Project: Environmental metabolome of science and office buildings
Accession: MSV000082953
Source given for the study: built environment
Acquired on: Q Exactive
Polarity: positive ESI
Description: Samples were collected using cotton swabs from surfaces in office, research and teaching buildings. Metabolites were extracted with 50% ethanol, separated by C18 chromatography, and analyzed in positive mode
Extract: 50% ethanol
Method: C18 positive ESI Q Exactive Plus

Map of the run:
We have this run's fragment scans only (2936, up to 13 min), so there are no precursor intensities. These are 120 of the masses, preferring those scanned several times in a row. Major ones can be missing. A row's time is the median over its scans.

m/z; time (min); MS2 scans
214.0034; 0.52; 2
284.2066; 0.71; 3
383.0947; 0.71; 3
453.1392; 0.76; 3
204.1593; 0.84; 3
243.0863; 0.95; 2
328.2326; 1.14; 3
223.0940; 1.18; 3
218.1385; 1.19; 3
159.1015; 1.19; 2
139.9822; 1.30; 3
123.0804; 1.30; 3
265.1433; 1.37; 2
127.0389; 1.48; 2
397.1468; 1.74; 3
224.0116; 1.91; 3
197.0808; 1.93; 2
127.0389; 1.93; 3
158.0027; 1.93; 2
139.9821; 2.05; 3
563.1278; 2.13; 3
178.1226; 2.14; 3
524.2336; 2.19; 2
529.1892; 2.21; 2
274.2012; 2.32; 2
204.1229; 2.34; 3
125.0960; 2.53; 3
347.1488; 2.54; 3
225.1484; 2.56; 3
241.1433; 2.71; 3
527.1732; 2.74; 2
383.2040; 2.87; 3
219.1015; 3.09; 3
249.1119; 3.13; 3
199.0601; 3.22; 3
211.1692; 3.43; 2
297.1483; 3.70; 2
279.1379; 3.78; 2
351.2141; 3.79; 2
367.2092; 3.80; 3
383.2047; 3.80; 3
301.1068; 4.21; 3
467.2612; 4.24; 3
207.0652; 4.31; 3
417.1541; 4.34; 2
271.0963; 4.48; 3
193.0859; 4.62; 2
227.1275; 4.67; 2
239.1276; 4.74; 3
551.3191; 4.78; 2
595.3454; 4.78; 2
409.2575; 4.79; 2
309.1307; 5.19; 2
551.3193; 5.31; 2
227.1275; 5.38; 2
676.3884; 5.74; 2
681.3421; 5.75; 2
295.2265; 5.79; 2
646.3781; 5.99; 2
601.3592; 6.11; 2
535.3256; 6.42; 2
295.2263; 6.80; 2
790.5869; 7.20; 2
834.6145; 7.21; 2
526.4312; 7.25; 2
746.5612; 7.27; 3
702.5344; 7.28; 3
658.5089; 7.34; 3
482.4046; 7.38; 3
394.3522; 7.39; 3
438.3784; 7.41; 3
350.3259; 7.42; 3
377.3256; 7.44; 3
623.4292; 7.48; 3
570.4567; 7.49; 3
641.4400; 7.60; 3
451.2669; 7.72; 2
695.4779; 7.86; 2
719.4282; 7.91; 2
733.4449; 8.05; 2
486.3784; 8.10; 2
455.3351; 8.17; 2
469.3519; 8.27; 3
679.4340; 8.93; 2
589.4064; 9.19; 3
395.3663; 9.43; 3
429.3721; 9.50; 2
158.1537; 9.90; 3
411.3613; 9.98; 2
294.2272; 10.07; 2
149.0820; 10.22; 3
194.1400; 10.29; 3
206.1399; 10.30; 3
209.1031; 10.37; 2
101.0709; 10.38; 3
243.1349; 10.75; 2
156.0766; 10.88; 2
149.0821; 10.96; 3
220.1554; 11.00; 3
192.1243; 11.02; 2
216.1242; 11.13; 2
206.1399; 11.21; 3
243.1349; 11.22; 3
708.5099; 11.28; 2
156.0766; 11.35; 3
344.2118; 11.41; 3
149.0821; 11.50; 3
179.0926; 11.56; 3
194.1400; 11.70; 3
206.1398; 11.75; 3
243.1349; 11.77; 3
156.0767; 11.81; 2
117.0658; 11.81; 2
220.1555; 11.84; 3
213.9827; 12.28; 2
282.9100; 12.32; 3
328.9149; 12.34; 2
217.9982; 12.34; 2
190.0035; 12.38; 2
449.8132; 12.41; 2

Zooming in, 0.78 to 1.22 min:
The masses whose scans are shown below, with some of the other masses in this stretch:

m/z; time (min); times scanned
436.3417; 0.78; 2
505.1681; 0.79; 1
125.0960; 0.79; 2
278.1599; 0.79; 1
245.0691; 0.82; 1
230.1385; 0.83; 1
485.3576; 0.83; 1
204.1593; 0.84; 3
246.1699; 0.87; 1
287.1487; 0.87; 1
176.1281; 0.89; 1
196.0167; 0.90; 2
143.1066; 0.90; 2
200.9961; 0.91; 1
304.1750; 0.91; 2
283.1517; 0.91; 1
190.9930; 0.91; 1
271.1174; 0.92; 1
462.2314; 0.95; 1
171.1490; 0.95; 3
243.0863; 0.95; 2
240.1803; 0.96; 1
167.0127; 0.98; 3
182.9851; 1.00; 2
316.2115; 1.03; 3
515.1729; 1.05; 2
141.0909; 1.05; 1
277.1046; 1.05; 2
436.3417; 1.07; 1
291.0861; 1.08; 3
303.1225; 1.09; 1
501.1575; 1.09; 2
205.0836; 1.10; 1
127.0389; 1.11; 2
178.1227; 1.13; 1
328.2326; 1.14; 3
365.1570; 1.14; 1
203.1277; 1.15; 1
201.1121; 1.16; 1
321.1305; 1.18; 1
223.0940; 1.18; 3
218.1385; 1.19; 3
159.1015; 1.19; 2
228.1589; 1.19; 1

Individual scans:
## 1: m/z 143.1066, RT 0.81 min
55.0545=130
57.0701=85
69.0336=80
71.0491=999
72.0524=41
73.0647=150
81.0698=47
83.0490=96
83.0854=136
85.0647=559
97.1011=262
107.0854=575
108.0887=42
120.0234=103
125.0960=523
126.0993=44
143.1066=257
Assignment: Ion formula C8H15O2+; adduct and structure open. Estimated probability 1.00.
Assigned peaks: 55.0545: C4H7+ (C4H8O2 lost); 57.0701: C4H9+ (C4H6O2 lost); 69.0336: C4H5O+ (C4H10O lost); 71.0491: C4H7O+ (C4H8O lost); 73.0647: C4H9O+ (C4H6O lost); 81.0698: C6H9+ (C2H6O2 lost); 83.0490: C5H7O+ (C3H8O lost); 83.0854: C6H11+ (C2H4O2 lost); 85.0647: C5H9O+ (C3H6O lost); 97.1011: C7H13+ (CH2O2 lost); 107.0854: C8H11+ (2 H2O lost); 143.1066: C8H15O2+ (precursor)

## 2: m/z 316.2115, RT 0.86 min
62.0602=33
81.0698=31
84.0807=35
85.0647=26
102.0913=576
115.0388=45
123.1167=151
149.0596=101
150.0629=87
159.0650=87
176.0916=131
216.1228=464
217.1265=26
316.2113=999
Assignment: Ion C16H30NO5+, likely [M+H]+ of C16H29NO5; structure open. Estimated probability 0.98.
Assigned peaks: 62.0602: C2H8NO+; 81.0698: C6H9+; 84.0807: C5H10N+; 85.0647: C5H9O+; 102.0913: C5H12NO+; 115.0388: C5H7O3+; 123.1167: C9H15+; 149.0596: C9H9O2+; 159.0650: C7H11O4+; 176.0916: C7H14NO4+; 216.1228: C10H18NO4+; 316.2113: C16H30NO5+ (precursor)
Candidates for C16H29NO5 [M+H]+, with the chance of each: COC(=O)CCC(=O)OCCN1C(C)(C)CC(O)CC1(C)C, p=0.49; C=C(CC(=O)OC)OOCCN1C(C)(C)CC(O)CC1(C)C, p=0.06; COC(=O)CCC(=O)OCCN1C(C)(C)CCC(O)C1(C)C, p=0.03; not listed, p=0.42

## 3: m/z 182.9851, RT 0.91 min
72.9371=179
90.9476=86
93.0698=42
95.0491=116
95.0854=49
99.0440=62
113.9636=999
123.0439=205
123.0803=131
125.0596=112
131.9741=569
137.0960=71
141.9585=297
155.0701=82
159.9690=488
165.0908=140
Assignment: Reads as iron adduct ion (FeC5H7N2O2+). This scan alone may not settle the call. Estimated probability 0.92.

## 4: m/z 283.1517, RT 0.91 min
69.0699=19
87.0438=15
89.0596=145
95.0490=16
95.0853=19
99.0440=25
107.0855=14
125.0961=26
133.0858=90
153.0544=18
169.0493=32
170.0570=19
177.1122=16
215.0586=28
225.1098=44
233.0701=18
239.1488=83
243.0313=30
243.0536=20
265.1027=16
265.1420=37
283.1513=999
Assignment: Best ion formula, uncertain: C13H24NaO5+. Estimated probability 0.59.
Assigned peaks: 69.0699: C5H9+; 87.0438: C4H7O2+; 89.0596: C4H9O2+; 95.0490: C6H7O+; 95.0853: C7H11+; 99.0440: C5H7O2+; 107.0855: C8H11+; 133.0858: C6H13O3+; 153.0544: C8H9O3+; 177.1122: C8H17O4+; 225.1098: C10H18NaO4+ (C3H6O lost); 283.1513: C13H24NaO5+ (precursor)

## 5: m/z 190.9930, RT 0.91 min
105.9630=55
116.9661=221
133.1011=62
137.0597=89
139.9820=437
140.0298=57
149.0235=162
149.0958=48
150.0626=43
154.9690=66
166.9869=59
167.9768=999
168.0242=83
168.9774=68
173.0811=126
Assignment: Likely inorganic or metal-containing ion. Estimated probability 0.80.

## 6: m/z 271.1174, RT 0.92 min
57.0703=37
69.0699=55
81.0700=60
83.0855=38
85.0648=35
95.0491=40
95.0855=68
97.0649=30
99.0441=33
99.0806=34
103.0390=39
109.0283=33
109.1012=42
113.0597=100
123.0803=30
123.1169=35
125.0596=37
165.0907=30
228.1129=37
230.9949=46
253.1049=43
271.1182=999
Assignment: Best ion formula, uncertain: C13H19O6+. This ion alone may not settle the call. Estimated probability 0.87.
Assigned peaks: 57.0703: C4H9+; 69.0699: C5H9+; 81.0700: C6H9+; 83.0855: C6H11+; 85.0648: C5H9O+; 95.0491: C6H7O+; 95.0855: C7H11+; 97.0649: C6H9O+; 99.0441: C5H7O2+; 99.0806: C6H11O+; 103.0390: C4H7O3+; 109.0283: C6H5O2+; 109.1012: C8H13+; 113.0597: C6H9O2+; 123.1169: C9H15+; 125.0596: C7H9O2+; 165.0907: C10H13O2+; 271.1182: C13H19O6+ (precursor)

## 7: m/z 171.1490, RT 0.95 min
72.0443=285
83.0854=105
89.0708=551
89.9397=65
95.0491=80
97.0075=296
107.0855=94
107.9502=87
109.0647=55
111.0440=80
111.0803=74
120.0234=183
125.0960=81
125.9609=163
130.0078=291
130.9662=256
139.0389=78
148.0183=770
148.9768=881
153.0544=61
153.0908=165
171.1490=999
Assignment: Best ion formula, uncertain: C9H19N2O+. This scan alone may not settle the call. Much of the strong signal is not assigned to this ion.

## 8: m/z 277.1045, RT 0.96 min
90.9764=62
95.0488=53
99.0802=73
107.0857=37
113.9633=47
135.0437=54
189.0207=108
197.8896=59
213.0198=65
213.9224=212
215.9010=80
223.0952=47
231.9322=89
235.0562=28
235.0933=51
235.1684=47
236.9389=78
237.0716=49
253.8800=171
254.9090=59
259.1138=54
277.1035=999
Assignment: Best ion formula, uncertain: C13H18NaO5+. The call may need more than this one scan.

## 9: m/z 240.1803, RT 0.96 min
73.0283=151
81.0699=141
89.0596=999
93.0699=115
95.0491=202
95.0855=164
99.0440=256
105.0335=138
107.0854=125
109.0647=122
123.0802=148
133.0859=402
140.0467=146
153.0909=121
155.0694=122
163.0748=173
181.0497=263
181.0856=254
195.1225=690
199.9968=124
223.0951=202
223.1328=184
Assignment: Ion C10H26NO5+, likely [M+NH4]+ of C10H22O5; structure open. This scan alone may not settle the call. Estimated probability 0.90.
Assigned peaks: 73.0283: C3H5O2+; 81.0699: C6H9+; 89.0596: C4H9O2+; 93.0699: C7H9+; 95.0491: C6H7O+; 95.0855: C7H11+; 99.0440: C5H7O2+; 107.0854: C8H11+; 109.0647: C7H9O+; 195.1225: C8H19O5+ (C2H7N lost)

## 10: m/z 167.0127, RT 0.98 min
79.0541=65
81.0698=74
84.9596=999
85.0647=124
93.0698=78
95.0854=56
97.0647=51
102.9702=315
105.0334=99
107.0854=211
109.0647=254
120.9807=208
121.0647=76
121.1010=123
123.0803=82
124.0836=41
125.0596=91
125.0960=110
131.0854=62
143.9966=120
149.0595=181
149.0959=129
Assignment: Likely inorganic or metal-containing ion. This scan alone may not settle the call. Estimated probability 0.78.

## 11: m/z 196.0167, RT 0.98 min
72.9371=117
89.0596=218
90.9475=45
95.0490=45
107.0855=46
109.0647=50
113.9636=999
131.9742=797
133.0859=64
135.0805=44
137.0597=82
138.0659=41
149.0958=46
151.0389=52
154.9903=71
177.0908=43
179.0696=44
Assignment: Reads as iron adduct ion (FeC6H10N3O+). Estimated probability 0.73.

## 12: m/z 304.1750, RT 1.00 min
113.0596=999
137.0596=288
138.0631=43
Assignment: Likely C=C(C)C(=O)OCCOCCOCCOC(=O)C(=C)C (C14H22O6, [M+NH4]+). Estimated probability 0.76.
Assigned peaks: 113.0596: C6H9O2+ (piece *CCOC(=O)C(=C)C); 137.0596: C8H9O2+
Candidates for C14H22O6 [M+NH4]+, with the chance of each: C=C(C)C(=O)OCCOCCOCCOC(=O)C(=C)C, p=0.76; not listed, p=0.24

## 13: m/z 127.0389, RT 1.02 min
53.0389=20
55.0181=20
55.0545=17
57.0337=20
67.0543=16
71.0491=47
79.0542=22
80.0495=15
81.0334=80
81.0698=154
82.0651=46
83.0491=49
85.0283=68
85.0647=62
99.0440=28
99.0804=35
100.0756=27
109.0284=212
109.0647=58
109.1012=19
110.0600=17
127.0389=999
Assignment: Ion formula C6H7O3+; adduct and structure open. Estimated probability 1.00.
Assigned peaks: 53.0389: C4H5+ (C2H2O3 lost); 55.0181: C3H3O+ (C3H4O2 lost); 55.0545: C4H7+ (C2O3 lost); 57.0337: C3H5O+ (C3H2O2 lost); 71.0491: C4H7O+ (C2O2 lost); 81.0334: C5H5O+ (CH2O2 lost); 83.0491: C5H7O+ (CO2 lost); 85.0283: C4H5O2+ (C2H2O lost); 99.0440: C5H7O2+ (CO lost); 109.0284: C6H5O2+ (H2O lost); 127.0389: C6H7O3+ (precursor)

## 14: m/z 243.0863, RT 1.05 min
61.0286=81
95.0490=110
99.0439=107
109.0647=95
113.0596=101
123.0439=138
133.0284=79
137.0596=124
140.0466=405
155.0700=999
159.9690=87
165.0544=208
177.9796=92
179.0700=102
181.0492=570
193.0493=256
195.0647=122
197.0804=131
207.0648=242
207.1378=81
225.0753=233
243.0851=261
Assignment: Ion C11H15O6+, likely [M+H]+ of C11H14O6; structure open. Estimated probability 0.95. Likely class: Organooxygen compounds.
Assigned peaks: 61.0286: C2H5O2+; 95.0490: C6H7O+; 99.0439: C5H7O2+; 109.0647: C7H9O+; 113.0596: C6H9O2+; 123.0439: C7H7O2+; 133.0284: C8H5O2+; 137.0596: C8H9O2+; 140.0466: C7H8O3+•; 155.0700: C8H11O3+ (C3H4O3 lost); 165.0544: C9H9O3+ (C2H6O3 lost); 179.0700: C10H11O3+ (CH2O2 + H2O lost); 181.0492: C9H9O4+ (C2H6O2 lost); 193.0493: C10H9O4+; 195.0647: C10H11O4+ (CH4O2 lost); 197.0804: C10H13O4+ (CH2O2 lost); 207.0648: C11H11O4+ (2 H2O lost); 225.0753: C11H13O5+ (H2O lost); 243.0851: C11H15O6+ (precursor)
Candidates for C11H14O6 [M+H]+, with the chance of each: 2,3-dihydroxy-1-(4-hydroxy-3,5-dimethoxyphenyl)propan-1-one, COc1cc(C(=O)C(O)CO)cc(OC)c1O, p=0.48; methyl 2-hydroxy-2-(4-hydroxy-3,5-dimethoxyphenyl)acetate, COC(=O)C(O)c1cc(OC)c(O)c(OC)c1, p=0.04; not listed, p=0.48

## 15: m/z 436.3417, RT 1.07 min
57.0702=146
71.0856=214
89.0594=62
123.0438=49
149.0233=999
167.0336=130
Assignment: Ion C26H46NO4+, likely [M+NH4]+ of C26H42O4; structure open. Estimated probability 0.90.
Assigned peaks: 57.0702: C4H9+; 71.0856: C5H11+; 123.0438: C7H7O2+; 149.0233: C8H5O3+; 167.0336: C8H7O4+
Candidates for C26H42O4 [M+NH4]+, with the chance of each: Dinonyl phthalate, CCCCCCCCCOC(=O)c1ccccc1C(=O)OCCCCCCCCC, p=0.11; Octyl decyl phthalate, CCCCCCCCCCOC(=O)c1ccccc1C(=O)OCCCCCCCC, p=0.05; 1-O-heptyl 2-O-undecyl benzene-1,2-dicarboxylate, CCCCCCCCCCCOC(=O)c1ccccc1C(=O)OCCCCCCC, p=0.04; bis(2-ethylheptyl) benzene-1,2-dicarboxylate, CCCCCC(CC)COC(=O)c1ccccc1C(=O)OCC(CC)CCCCC, p=0.03; not listed, p=0.77

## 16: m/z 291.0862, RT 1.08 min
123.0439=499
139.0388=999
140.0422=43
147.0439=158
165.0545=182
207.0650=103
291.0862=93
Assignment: Putatively epicatechin (C15H14O6, [M+H]+): Oc1cc(O)c2c(c1)OC(c1ccc(O)c(O)c1)C(O)C2 The spectrum does not separate it from 3`,4,4`,5,7-Pentahydroxyflavan (Oc1cc(O)c2c(c1)OC(c1ccc(O)c(O)c1)CC2O).
Assigned peaks: 123.0439: C7H7O2+; 139.0388: C7H7O3+; 147.0439: C9H7O2+; 165.0545: C9H9O3+; 207.0650: C11H11O4+ (C4H4O2 lost); 291.0862: C15H15O6+ (precursor)

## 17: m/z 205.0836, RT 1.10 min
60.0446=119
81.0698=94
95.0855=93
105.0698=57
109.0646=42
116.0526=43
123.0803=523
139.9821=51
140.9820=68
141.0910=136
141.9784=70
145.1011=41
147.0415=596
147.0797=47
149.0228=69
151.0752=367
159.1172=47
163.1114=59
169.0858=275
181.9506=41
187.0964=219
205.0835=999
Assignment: Best ion formula, uncertain: C10H14NaO3+. Estimated probability 0.59.
Assigned peaks: 81.0698: C6H9+; 95.0855: C7H11+; 105.0698: C8H9+; 109.0646: C7H9O+ (C3H5NaO2 lost); 141.0910: C8H13O2+ (C2HNaO lost); 147.0415: C7H8NaO2+ (C3H6O lost); 147.0797: C10H11O+; 151.0752: C9H11O2+ (CH3NaO lost); 169.0858: C9H13O3+ (CHNa lost); 205.0835: C10H14NaO3+ (precursor)

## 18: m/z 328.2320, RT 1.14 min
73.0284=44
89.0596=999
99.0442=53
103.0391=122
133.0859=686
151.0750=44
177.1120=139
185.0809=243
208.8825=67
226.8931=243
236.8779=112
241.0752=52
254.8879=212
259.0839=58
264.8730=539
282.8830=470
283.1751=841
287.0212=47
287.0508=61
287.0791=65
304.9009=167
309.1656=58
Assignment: Best ion formula, uncertain: C14H34NO7+. Estimated probability 0.71.
Assigned peaks: 73.0284: C3H5O2+; 89.0596: C4H9O2+; 99.0442: C5H7O2+; 103.0391: C4H7O3+; 133.0859: C6H13O3+; 151.0750: C9H11O2+; 177.1120: C8H17O4+; 283.1751: C12H27O7+ (C2H7N lost)
Candidates for C14H30O7 [M+NH4]+, with the chance of each: CCOCCOCCOCCOCCOCCOCCO, p=0.28; CCC(O)COCCOCCOCCOCCOCCO, p=0.07; not listed, p=0.65

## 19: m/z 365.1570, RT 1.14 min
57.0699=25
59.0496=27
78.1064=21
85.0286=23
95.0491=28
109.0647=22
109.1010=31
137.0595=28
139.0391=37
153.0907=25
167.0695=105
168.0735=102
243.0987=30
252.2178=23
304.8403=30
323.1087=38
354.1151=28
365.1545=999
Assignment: Small ions: 139.0391 C7H7O3+, 109.1010 C8H13+, 109.0647 C7H9O+, 95.0491 C6H7O+, 85.0286 C4H5O2+, 57.0699 C4H9+.

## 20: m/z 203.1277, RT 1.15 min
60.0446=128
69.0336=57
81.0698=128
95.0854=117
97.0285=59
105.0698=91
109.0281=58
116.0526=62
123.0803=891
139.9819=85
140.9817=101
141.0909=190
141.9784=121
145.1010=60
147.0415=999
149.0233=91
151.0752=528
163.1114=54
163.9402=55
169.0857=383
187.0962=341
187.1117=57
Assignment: Ion C10H19O4+, likely [M+H]+ of C10H18O4; structure open. Estimated probability 0.75.
Assigned peaks: 69.0336: C4H5O+; 81.0698: C6H9+; 95.0854: C7H11+; 97.0285: C5H5O2+; 105.0698: C8H9+; 109.0281: C6H5O2+; 141.0909: C8H13O2+ (C2H6O2 lost); 151.0752: C9H11O2+; 169.0857: C9H13O3+; 187.0962: C9H15O4+ (CH4 lost)

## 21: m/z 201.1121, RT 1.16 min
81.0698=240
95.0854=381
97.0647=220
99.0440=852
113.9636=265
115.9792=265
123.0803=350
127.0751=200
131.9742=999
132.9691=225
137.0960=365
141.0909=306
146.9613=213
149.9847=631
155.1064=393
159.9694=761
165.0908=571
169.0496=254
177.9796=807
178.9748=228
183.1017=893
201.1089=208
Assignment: Best ion formula, uncertain: C10H17O4+. Estimated probability 0.81.
Assigned peaks: 81.0698: C6H9+; 95.0854: C7H11+; 97.0647: C6H9O+; 99.0440: C5H7O2+; 127.0751: C7H11O2+ (C3H6O2 lost); 137.0960: C9H13O+ (CH2O2 + H2O lost); 141.0909: C8H13O2+ (C2H4O2 lost); 155.1064: C9H15O2+ (CH2O2 lost); 165.0908: C10H13O2+ (2 H2O lost); 183.1017: C10H15O3+ (H2O lost)

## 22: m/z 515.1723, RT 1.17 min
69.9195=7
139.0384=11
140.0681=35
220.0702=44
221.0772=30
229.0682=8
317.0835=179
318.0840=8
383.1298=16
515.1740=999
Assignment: Best ion formula, uncertain: C21H32NaO13+. This scan alone may not settle the call. Estimated probability 0.86.
Assigned peaks: 139.0384: C7H7O3+; 220.0702: C10H13NaO4+•; 229.0682: C8H14NaO6+; 317.0835: C11H18NaO9+; 383.1298: C16H24NaO9+; 515.1740: C21H32NaO13+ (precursor)

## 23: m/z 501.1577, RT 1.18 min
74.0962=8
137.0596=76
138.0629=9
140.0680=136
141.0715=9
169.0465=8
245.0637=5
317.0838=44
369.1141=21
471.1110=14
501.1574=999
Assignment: Ion formula C20H30NaO13+; adduct and structure open.

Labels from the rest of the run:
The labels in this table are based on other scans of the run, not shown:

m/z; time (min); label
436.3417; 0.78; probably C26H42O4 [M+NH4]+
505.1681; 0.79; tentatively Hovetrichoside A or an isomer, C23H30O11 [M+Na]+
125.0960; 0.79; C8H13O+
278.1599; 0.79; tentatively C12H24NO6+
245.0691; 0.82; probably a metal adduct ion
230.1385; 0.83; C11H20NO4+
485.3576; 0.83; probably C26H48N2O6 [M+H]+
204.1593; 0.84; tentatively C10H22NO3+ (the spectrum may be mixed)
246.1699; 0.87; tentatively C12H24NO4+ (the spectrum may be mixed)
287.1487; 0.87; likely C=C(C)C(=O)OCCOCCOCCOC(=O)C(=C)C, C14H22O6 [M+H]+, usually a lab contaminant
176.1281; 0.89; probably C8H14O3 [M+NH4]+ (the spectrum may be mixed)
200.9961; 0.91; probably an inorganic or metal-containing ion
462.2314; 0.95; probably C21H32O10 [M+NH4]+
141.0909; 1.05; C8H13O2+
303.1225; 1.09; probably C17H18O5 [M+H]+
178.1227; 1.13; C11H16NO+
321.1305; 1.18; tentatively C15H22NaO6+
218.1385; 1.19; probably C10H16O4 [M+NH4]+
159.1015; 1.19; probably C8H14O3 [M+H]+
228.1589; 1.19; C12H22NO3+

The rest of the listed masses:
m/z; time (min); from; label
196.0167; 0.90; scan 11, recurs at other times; probably an iron adduct ion (perhaps background, or a peak's tail)
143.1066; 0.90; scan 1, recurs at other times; C8H15O2+ (perhaps background, or a peak's tail)
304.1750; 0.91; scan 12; likely C=C(C)C(=O)OCCOCCOCCOC(=O)C(=C)C, C14H22O6 [M+NH4]+, usually a lab contaminant
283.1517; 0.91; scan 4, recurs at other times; tentatively C13H24NaO5+ (perhaps background, or a peak's tail)
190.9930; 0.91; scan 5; probably an inorganic or metal-containing ion
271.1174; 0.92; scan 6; tentatively C13H19O6+
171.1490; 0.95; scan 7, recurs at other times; tentatively C9H19N2O+ (the spectrum may be mixed) (perhaps background, or a peak's tail)
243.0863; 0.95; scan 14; probably C11H14O6 [M+H]+
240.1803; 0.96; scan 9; probably C10H22O5 [M+NH4]+
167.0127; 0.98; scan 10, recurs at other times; probably an inorganic or metal-containing ion (perhaps background, or a peak's tail)
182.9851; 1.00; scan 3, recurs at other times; probably an iron adduct ion (perhaps background, or a peak's tail)
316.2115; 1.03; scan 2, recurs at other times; probably C16H29NO5 [M+H]+ (perhaps background, or a peak's tail)
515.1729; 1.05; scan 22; tentatively C21H32NaO13+
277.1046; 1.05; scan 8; tentatively C13H18NaO5+
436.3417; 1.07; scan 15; probably C26H42O4 [M+NH4]+
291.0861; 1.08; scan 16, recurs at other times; putatively epicatechin or an isomer, C15H14O6 [M+H]+ (perhaps background, or a peak's tail)
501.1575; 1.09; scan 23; probably C20H30NaO13+
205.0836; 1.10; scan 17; tentatively C10H14NaO3+
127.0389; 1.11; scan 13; C6H7O3+
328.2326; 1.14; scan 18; tentatively C14H34NO7+
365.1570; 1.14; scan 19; not assigned
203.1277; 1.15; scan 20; probably C10H18O4 [M+H]+
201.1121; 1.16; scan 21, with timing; probably [M+H]+ of the molecule that gives 218.1385 (C10H16O4)
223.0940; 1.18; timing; probably [M+Na]+ of the molecule that gives 218.1385 (C10H16O4)

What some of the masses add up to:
- At 1.19 min, 3 masses probably come from one molecule, C10H16O4: 218.1385 [M+NH4]+, 201.1121 [M+H]+ and 223.0940 [M+Na]+.